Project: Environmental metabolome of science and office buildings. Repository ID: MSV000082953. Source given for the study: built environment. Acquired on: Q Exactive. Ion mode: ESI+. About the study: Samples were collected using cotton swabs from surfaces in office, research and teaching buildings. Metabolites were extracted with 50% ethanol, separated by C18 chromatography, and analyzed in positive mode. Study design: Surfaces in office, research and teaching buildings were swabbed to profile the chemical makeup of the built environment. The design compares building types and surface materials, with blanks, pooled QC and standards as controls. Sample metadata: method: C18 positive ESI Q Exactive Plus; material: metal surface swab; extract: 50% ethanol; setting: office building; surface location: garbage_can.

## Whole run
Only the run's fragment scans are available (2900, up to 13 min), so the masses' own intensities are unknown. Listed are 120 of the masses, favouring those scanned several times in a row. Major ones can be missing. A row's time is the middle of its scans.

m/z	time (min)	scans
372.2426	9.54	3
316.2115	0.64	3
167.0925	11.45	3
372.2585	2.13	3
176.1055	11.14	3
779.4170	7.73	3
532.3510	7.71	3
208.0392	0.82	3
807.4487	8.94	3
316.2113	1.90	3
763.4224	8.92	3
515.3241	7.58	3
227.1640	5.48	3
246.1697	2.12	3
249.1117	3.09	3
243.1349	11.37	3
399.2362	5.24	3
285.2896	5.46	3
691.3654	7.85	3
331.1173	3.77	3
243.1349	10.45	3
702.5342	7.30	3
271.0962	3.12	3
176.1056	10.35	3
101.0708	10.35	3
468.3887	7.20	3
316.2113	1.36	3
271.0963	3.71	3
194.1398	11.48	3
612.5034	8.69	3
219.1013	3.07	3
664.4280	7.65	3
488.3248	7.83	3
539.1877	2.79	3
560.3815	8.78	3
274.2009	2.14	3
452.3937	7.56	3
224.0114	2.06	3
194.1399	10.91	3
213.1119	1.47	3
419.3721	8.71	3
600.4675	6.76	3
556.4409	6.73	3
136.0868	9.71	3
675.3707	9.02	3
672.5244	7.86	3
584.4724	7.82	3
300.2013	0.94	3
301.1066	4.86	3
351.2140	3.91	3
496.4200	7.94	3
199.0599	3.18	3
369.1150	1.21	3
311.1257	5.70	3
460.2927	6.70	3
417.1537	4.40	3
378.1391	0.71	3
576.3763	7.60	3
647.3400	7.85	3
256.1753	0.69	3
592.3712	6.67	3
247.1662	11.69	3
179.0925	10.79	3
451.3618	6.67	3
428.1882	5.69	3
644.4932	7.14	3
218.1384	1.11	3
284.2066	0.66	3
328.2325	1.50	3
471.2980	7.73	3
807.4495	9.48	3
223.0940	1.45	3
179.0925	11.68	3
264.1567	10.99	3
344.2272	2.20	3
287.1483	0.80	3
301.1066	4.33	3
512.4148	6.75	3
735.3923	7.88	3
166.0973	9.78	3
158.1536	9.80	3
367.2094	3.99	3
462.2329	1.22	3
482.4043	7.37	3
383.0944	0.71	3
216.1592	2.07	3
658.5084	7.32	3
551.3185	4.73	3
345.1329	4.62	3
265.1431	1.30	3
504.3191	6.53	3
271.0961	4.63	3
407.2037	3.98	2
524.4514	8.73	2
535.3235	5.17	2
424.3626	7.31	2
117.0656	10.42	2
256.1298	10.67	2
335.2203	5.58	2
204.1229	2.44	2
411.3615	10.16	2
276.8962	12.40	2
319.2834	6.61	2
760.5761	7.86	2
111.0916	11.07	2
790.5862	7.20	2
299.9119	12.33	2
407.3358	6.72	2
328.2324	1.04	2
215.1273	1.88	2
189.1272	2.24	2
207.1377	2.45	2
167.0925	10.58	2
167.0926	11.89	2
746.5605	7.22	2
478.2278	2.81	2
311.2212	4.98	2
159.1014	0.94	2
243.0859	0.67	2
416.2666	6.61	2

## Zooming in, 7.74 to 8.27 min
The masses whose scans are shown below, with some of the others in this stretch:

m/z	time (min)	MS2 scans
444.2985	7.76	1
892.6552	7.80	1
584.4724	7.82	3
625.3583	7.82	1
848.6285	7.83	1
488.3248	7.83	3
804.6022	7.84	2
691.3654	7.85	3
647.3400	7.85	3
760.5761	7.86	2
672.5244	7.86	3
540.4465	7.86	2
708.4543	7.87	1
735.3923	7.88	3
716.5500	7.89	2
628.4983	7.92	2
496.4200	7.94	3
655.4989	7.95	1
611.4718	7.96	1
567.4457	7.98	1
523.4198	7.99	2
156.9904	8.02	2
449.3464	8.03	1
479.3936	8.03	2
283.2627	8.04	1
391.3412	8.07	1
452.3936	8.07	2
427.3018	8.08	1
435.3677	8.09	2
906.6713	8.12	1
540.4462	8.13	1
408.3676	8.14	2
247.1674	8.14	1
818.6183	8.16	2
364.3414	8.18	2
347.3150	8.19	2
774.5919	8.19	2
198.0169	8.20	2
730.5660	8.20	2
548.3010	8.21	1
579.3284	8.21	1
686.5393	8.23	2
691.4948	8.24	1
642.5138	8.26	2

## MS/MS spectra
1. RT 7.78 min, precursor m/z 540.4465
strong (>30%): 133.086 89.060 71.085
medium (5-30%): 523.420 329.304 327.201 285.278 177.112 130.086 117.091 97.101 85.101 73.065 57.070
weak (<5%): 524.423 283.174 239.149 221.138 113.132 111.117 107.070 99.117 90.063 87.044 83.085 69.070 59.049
C28H62NO8+; most likely C28H58O8 as [M+NH4]+. No structure assigned. Class: Organooxygen compounds.
Ranked candidates for C28H58O8 [M+NH4]+: CCCCCCCCCCCCCCOCCOCCOCCOCCOCCOCCOCCO, p=48% | not listed, p=52%

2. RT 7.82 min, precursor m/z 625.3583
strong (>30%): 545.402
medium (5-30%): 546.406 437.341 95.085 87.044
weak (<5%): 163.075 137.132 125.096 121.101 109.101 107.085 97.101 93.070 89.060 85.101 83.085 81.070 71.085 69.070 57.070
Precursor loses SO3 to 545.402. [M+Na]+ of C28H58O11S; a weak lead is CCCCCCCCCCCCCCOCCOCCOCCOCCOCCOCCOCCOS(=O)(=O)O or something close to it. Class: Organic sulfuric acids and derivatives.

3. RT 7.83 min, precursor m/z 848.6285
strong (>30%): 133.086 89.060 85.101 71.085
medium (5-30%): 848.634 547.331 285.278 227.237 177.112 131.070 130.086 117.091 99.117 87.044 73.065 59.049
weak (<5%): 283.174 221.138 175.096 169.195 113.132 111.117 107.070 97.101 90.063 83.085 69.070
C42H90NO15+; most likely C42H86O15 as [M+NH4]+. No structure assigned. Class: Organooxygen compounds.

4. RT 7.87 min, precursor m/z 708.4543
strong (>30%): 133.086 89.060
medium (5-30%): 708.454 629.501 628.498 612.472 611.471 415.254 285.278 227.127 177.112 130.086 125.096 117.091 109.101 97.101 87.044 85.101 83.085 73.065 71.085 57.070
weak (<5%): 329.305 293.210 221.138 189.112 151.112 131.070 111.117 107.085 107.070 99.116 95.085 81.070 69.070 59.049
Precursor loses SO3 to 628.498. [M+NH4]+ of C32H66O13S; a weak lead is CCCCCCCCCCCCCCOCCOCCOCCOCCOCCOCCOCCOCCOCCOS(=O)(=O)O or something close to it. Class: Organic sulfuric acids and derivatives.

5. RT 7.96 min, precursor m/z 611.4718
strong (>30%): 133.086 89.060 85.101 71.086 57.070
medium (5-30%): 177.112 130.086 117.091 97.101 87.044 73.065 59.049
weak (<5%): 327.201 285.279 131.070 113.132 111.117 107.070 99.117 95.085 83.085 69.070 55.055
[M+H]+ of C32H66O10; a weak lead is CCCCCCCCCCCCCCOCCOCCOCCOCCOCCOCCOCCOCCOCCO or something close to it. Class: Organooxygen compounds.

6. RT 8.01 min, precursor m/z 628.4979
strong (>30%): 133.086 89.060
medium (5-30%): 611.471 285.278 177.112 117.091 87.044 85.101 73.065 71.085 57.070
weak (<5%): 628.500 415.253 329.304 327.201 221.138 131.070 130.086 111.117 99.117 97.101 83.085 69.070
Appears at about the same time as scan 5, and the two masses fit one molecule, C32H66O10, as [M+H]+ there and [M+NH4]+ here. The ion is then C32H70NO10+.

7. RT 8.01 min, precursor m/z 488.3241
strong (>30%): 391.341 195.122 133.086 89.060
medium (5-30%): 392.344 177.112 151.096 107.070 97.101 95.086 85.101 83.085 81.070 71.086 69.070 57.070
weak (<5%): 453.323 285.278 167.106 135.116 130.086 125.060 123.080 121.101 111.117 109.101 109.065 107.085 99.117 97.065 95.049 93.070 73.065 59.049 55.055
[M+NH4]+ of C22H46O8S; probably CCCCCCCCCCCCCCOCCOCCOCCOCCOS(=O)(=O)O or a near isomer. Class: Organic sulfuric acids and derivatives.

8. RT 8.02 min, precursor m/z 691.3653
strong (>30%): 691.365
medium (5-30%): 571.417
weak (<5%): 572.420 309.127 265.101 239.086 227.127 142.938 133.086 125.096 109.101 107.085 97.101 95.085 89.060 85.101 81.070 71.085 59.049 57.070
Low-mass fragments fit 133.086 C6H13O3+, 89.060 C4H9O2+, 85.101 C6H13+, 71.085 C5H11+, 57.070 C4H9+.

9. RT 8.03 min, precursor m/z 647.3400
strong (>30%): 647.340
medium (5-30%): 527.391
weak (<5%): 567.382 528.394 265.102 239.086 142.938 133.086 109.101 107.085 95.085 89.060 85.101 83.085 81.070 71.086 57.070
This mass peaks at the same time as that of scan 2, and together they fit one molecule, C28H58O11S, as [M+Na]+ there and [M+2Na-H]+ here. From this scan alone: Precursor loses SO3 to 567.382. Low-mass fragments fit 133.086 C6H13O3+, 95.085 C7H11+, 89.060 C4H9O2+, 71.086 C5H11+, 57.070 C4H9+.

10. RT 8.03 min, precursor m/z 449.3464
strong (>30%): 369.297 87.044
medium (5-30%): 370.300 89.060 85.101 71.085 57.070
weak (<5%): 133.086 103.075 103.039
Tentative composition C24H49O7+.
Ranked candidates: CCCCCCCCCCOCCOCCOCCOCCOCCOCCOCCO as [M+H-H2O]+, p=16% | CCCCCCCCCCCCOCCOCCOCCOCCOCCOC(C)=O as [M+H]+, p=13% | CCCCCCCCCCCCOCCOCCOCCOCCOCCC(=O)OC as [M+H]+, p=6% | not listed, p=65%

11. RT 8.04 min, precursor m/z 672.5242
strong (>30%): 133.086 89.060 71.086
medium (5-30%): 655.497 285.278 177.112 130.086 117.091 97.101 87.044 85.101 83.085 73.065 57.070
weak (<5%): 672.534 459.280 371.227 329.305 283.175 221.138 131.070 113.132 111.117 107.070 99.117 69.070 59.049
[M+NH4]+ of C34H70O11; a weak lead is CCCCCCCCCCCCCCOCCOCCOCCOCCOCCOCCOCCOCCOCCOCCO or something close to it. Class: Organooxygen compounds.

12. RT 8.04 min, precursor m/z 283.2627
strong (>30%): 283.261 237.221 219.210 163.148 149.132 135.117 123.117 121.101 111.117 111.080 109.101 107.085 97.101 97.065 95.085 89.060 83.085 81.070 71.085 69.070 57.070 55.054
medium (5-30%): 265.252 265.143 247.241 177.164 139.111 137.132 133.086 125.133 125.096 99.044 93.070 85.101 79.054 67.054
[M+H]+ of C18H34O2. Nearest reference: FA 18:1; the fit is partial. Compound class: fatty acid.

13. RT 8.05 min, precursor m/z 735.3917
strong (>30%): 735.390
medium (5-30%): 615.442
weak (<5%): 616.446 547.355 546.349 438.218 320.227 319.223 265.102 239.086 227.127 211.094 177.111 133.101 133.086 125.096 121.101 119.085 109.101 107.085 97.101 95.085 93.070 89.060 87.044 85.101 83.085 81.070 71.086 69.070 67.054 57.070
Comes out with scan 4, and the two masses fit one molecule, C32H66O13S, as [M+NH4]+ there and [M+2Na-H]+ here. Going by this scan only: Low-mass fragments fit 133.086 C6H13O3+, 95.085 C7H11+, 89.060 C4H9O2+, 71.086 C5H11+, 57.070 C4H9+.

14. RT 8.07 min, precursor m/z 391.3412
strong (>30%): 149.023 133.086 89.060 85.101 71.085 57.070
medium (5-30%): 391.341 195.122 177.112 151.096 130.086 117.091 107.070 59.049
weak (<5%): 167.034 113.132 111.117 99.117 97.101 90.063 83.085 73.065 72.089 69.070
Ion formula C22H47O5+; adduct and structure open. Class: Organooxygen compounds.

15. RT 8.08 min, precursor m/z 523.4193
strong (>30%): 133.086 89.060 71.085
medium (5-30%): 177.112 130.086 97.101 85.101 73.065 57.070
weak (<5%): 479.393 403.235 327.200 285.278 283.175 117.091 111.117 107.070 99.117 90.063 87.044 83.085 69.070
C28H59O8+; most likely C28H58O8 as [M+H]+. No structure assigned. Class: Organooxygen compounds.
Ranked candidates for C28H58O8 [M+H]+: CCCCCCCCCCCCCCOCCOCCOCCOCCOCCOCCOCCO, p=48% | CCCCCCCCCCCC(C)COCCOCCOCCOCCOCCOCCOCCO (in silico), p=3% | not listed, p=49%

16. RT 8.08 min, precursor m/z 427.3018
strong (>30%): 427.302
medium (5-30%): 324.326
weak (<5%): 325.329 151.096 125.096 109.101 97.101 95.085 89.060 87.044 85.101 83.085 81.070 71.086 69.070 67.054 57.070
Tentative composition C22H44NaO6+. Another ion of the same compound would help confirm this.

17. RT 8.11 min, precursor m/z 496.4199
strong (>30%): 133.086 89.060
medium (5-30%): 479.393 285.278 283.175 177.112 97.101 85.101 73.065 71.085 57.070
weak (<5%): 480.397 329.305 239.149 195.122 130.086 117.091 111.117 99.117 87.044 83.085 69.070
Precursor loses NH3 to 479.393. [M+NH4]+ of C26H54O7; a weak lead is 3,6,9,12,15,18-Hexaoxadotriacontan-1-ol, CCCCCCCCCCCCCCOCCOCCOCCOCCOCCOCCO or something close to it. Class: Organooxygen compounds.

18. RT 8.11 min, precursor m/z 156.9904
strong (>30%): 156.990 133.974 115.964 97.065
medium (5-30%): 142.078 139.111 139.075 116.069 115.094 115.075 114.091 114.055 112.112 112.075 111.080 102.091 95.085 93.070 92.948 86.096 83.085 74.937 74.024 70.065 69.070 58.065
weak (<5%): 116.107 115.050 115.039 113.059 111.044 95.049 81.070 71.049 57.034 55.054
Unassigned.

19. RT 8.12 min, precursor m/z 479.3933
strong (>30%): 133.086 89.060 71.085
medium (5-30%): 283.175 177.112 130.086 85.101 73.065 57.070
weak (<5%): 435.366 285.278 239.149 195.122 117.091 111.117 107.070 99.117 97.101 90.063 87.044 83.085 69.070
[M+H]+ of C26H54O7; a weak lead is 3,6,9,12,15,18-Hexaoxadotriacontan-1-ol, CCCCCCCCCCCCCCOCCOCCOCCOCCOCCOCCO or something close to it. Class: Organooxygen compounds.

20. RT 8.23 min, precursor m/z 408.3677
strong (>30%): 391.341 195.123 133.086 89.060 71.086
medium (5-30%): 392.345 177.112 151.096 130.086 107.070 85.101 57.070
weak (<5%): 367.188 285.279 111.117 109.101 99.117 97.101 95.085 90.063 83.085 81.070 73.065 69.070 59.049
Precursor loses NH3 to 391.341. [M+NH4]+ of C22H46O5; a weak lead is 2-[2-[2-(2-tetradecoxyethoxy)ethoxy]ethoxy]ethanol, CCCCCCCCCCCCCCOCCOCCOCCOCCO or something close to it. Class: Organooxygen compounds.

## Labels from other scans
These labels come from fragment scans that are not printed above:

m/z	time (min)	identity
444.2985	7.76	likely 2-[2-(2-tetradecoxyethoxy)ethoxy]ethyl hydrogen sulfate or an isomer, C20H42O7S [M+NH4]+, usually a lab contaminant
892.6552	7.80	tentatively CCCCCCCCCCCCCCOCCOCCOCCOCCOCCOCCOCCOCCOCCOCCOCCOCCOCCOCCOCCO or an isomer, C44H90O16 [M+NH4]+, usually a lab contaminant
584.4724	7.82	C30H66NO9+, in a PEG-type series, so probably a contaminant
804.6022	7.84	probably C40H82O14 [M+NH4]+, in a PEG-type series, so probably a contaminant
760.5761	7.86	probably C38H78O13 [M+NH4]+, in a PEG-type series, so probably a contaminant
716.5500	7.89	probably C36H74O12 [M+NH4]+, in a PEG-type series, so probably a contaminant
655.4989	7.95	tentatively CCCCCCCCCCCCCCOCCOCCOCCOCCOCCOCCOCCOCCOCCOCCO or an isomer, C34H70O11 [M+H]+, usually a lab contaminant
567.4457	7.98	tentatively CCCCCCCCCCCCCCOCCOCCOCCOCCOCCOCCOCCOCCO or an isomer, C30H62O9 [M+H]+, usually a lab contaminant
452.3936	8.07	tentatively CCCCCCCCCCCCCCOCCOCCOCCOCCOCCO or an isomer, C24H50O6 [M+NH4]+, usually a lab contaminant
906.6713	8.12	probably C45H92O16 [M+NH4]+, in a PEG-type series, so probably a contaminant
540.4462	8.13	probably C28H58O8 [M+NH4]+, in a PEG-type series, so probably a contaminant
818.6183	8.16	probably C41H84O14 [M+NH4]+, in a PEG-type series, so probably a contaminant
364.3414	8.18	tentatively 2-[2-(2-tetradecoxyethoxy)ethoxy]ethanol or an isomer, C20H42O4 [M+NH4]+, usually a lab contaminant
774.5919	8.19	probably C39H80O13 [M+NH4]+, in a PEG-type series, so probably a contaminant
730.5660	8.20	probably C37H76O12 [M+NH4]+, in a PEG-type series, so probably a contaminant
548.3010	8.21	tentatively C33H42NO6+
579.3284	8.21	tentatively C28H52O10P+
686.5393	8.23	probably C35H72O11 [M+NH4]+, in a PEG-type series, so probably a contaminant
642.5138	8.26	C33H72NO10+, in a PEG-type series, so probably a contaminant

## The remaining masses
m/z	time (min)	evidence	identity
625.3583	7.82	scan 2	tentatively CCCCCCCCCCCCCCOCCOCCOCCOCCOCCOCCOCCOS(=O)(=O)O or an isomer, C28H58O11S [M+Na]+, usually a lab contaminant
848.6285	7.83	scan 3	probably C42H86O15 [M+NH4]+, in a PEG-type series, so probably a contaminant
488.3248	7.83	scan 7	likely CCCCCCCCCCCCCCOCCOCCOCCOCCOS(=O)(=O)O or an isomer, C22H46O8S [M+NH4]+, usually a lab contaminant
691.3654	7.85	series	likely a PEG-type polymer or detergent, in a series 44.026 Da apart in neutral mass
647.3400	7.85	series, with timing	probably [M+2Na-H]+ of the molecule that gives 625.3583 (C28H58O11S), usually a lab contaminant
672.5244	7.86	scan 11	tentatively CCCCCCCCCCCCCCOCCOCCOCCOCCOCCOCCOCCOCCOCCOCCO or an isomer, C34H70O11 [M+NH4]+, usually a lab contaminant
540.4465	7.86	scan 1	probably C28H58O8 [M+NH4]+, in a PEG-type series, so probably a contaminant
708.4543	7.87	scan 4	tentatively CCCCCCCCCCCCCCOCCOCCOCCOCCOCCOCCOCCOCCOCCOS(=O)(=O)O or an isomer, C32H66O13S [M+NH4]+, usually a lab contaminant
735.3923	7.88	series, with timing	probably [M+2Na-H]+ of the molecule that gives 708.4543 (C32H66O13S), usually a lab contaminant
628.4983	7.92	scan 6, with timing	probably [M+NH4]+ of the molecule that gives 611.4718 (tentatively CCCCCCCCCCCCCCOCCOCCOCCOCCOCCOCCOCCOCCOCCO or an isomer), usually a lab contaminant
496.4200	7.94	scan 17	tentatively 3,6,9,12,15,18-Hexaoxadotriacontan-1-ol or an isomer, C26H54O7 [M+NH4]+, usually a lab contaminant
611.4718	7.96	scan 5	tentatively CCCCCCCCCCCCCCOCCOCCOCCOCCOCCOCCOCCOCCOCCO or an isomer, C32H66O10 [M+H]+, usually a lab contaminant
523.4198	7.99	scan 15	probably C28H58O8 [M+H]+, in a PEG-type series, so probably a contaminant
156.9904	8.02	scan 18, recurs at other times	no label (perhaps background, or a peak's tail)
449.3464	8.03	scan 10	tentatively C24H49O7+
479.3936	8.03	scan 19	tentatively 3,6,9,12,15,18-Hexaoxadotriacontan-1-ol or an isomer, C26H54O7 [M+H]+, usually a lab contaminant
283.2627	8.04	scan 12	tentatively FA 18:1 or an isomer, C18H34O2 [M+H]+
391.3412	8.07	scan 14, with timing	probably [M+H]+ of the molecule that gives 408.3676 (C22H46O5), usually a lab contaminant
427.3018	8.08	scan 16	tentatively C22H44NaO6+
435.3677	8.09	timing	probably [M+H]+ of the molecule that gives 452.3936 (tentatively CCCCCCCCCCCCCCOCCOCCOCCOCCOCCO or an isomer), usually a lab contaminant
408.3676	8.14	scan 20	tentatively 2-[2-[2-(2-tetradecoxyethoxy)ethoxy]ethoxy]ethanol or an isomer, C22H46O5 [M+NH4]+, usually a lab contaminant
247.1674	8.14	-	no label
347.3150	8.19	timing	probably [M+H]+ of the molecule that gives 364.3414 (tentatively 2-[2-(2-tetradecoxyethoxy)ethoxy]ethanol or an isomer), usually a lab contaminant
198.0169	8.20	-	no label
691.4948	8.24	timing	probably [M+Na]+ of the molecule that gives 686.5393 (C35H72O11), in a PEG-type series, so probably a contaminant

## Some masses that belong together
- At 7.82 min, 2 masses probably come from one molecule, tentatively CCCCCCCCCCCCCCOCCOCCOCCOCCOCCOCCOCCOS(=O)(=O)O or an isomer (C28H58O11S), usually a lab contaminant: 625.3583 [M+Na]+ and 647.3400 [M+2Na-H]+.
- At 7.87 min, 2 masses probably come from one molecule, tentatively CCCCCCCCCCCCCCOCCOCCOCCOCCOCCOCCOCCOCCOCCOS(=O)(=O)O or an isomer (C32H66O13S), usually a lab contaminant: 708.4543 [M+NH4]+ and 735.3923 [M+2Na-H]+.
- At 7.96 min, 2 masses probably come from one molecule, tentatively CCCCCCCCCCCCCCOCCOCCOCCOCCOCCOCCOCCOCCOCCO or an isomer (C32H66O10), usually a lab contaminant: 611.4718 [M+H]+ and 628.4983 [M+NH4]+.
- At 8.07 min, 2 masses probably come from one molecule, tentatively CCCCCCCCCCCCCCOCCOCCOCCOCCOCCO or an isomer (C24H50O6), usually a lab contaminant: 452.3936 [M+NH4]+ and 435.3677 [M+H]+.
- At 8.14 min, 2 masses probably come from one molecule, tentatively 2-[2-[2-(2-tetradecoxyethoxy)ethoxy]ethoxy]ethanol or an isomer (C22H46O5), usually a lab contaminant: 408.3676 [M+NH4]+ and 391.3412 [M+H]+.
- At 8.18 min, 2 masses probably come from one molecule, tentatively 2-[2-(2-tetradecoxyethoxy)ethoxy]ethanol or an isomer (C20H42O4), usually a lab contaminant: 364.3414 [M+NH4]+ and 347.3150 [M+H]+.
- At 8.23 min, 2 masses probably come from one molecule, C35H72O11, in a PEG-type series, so probably a contaminant: 686.5393 [M+NH4]+ and 691.4948 [M+Na]+.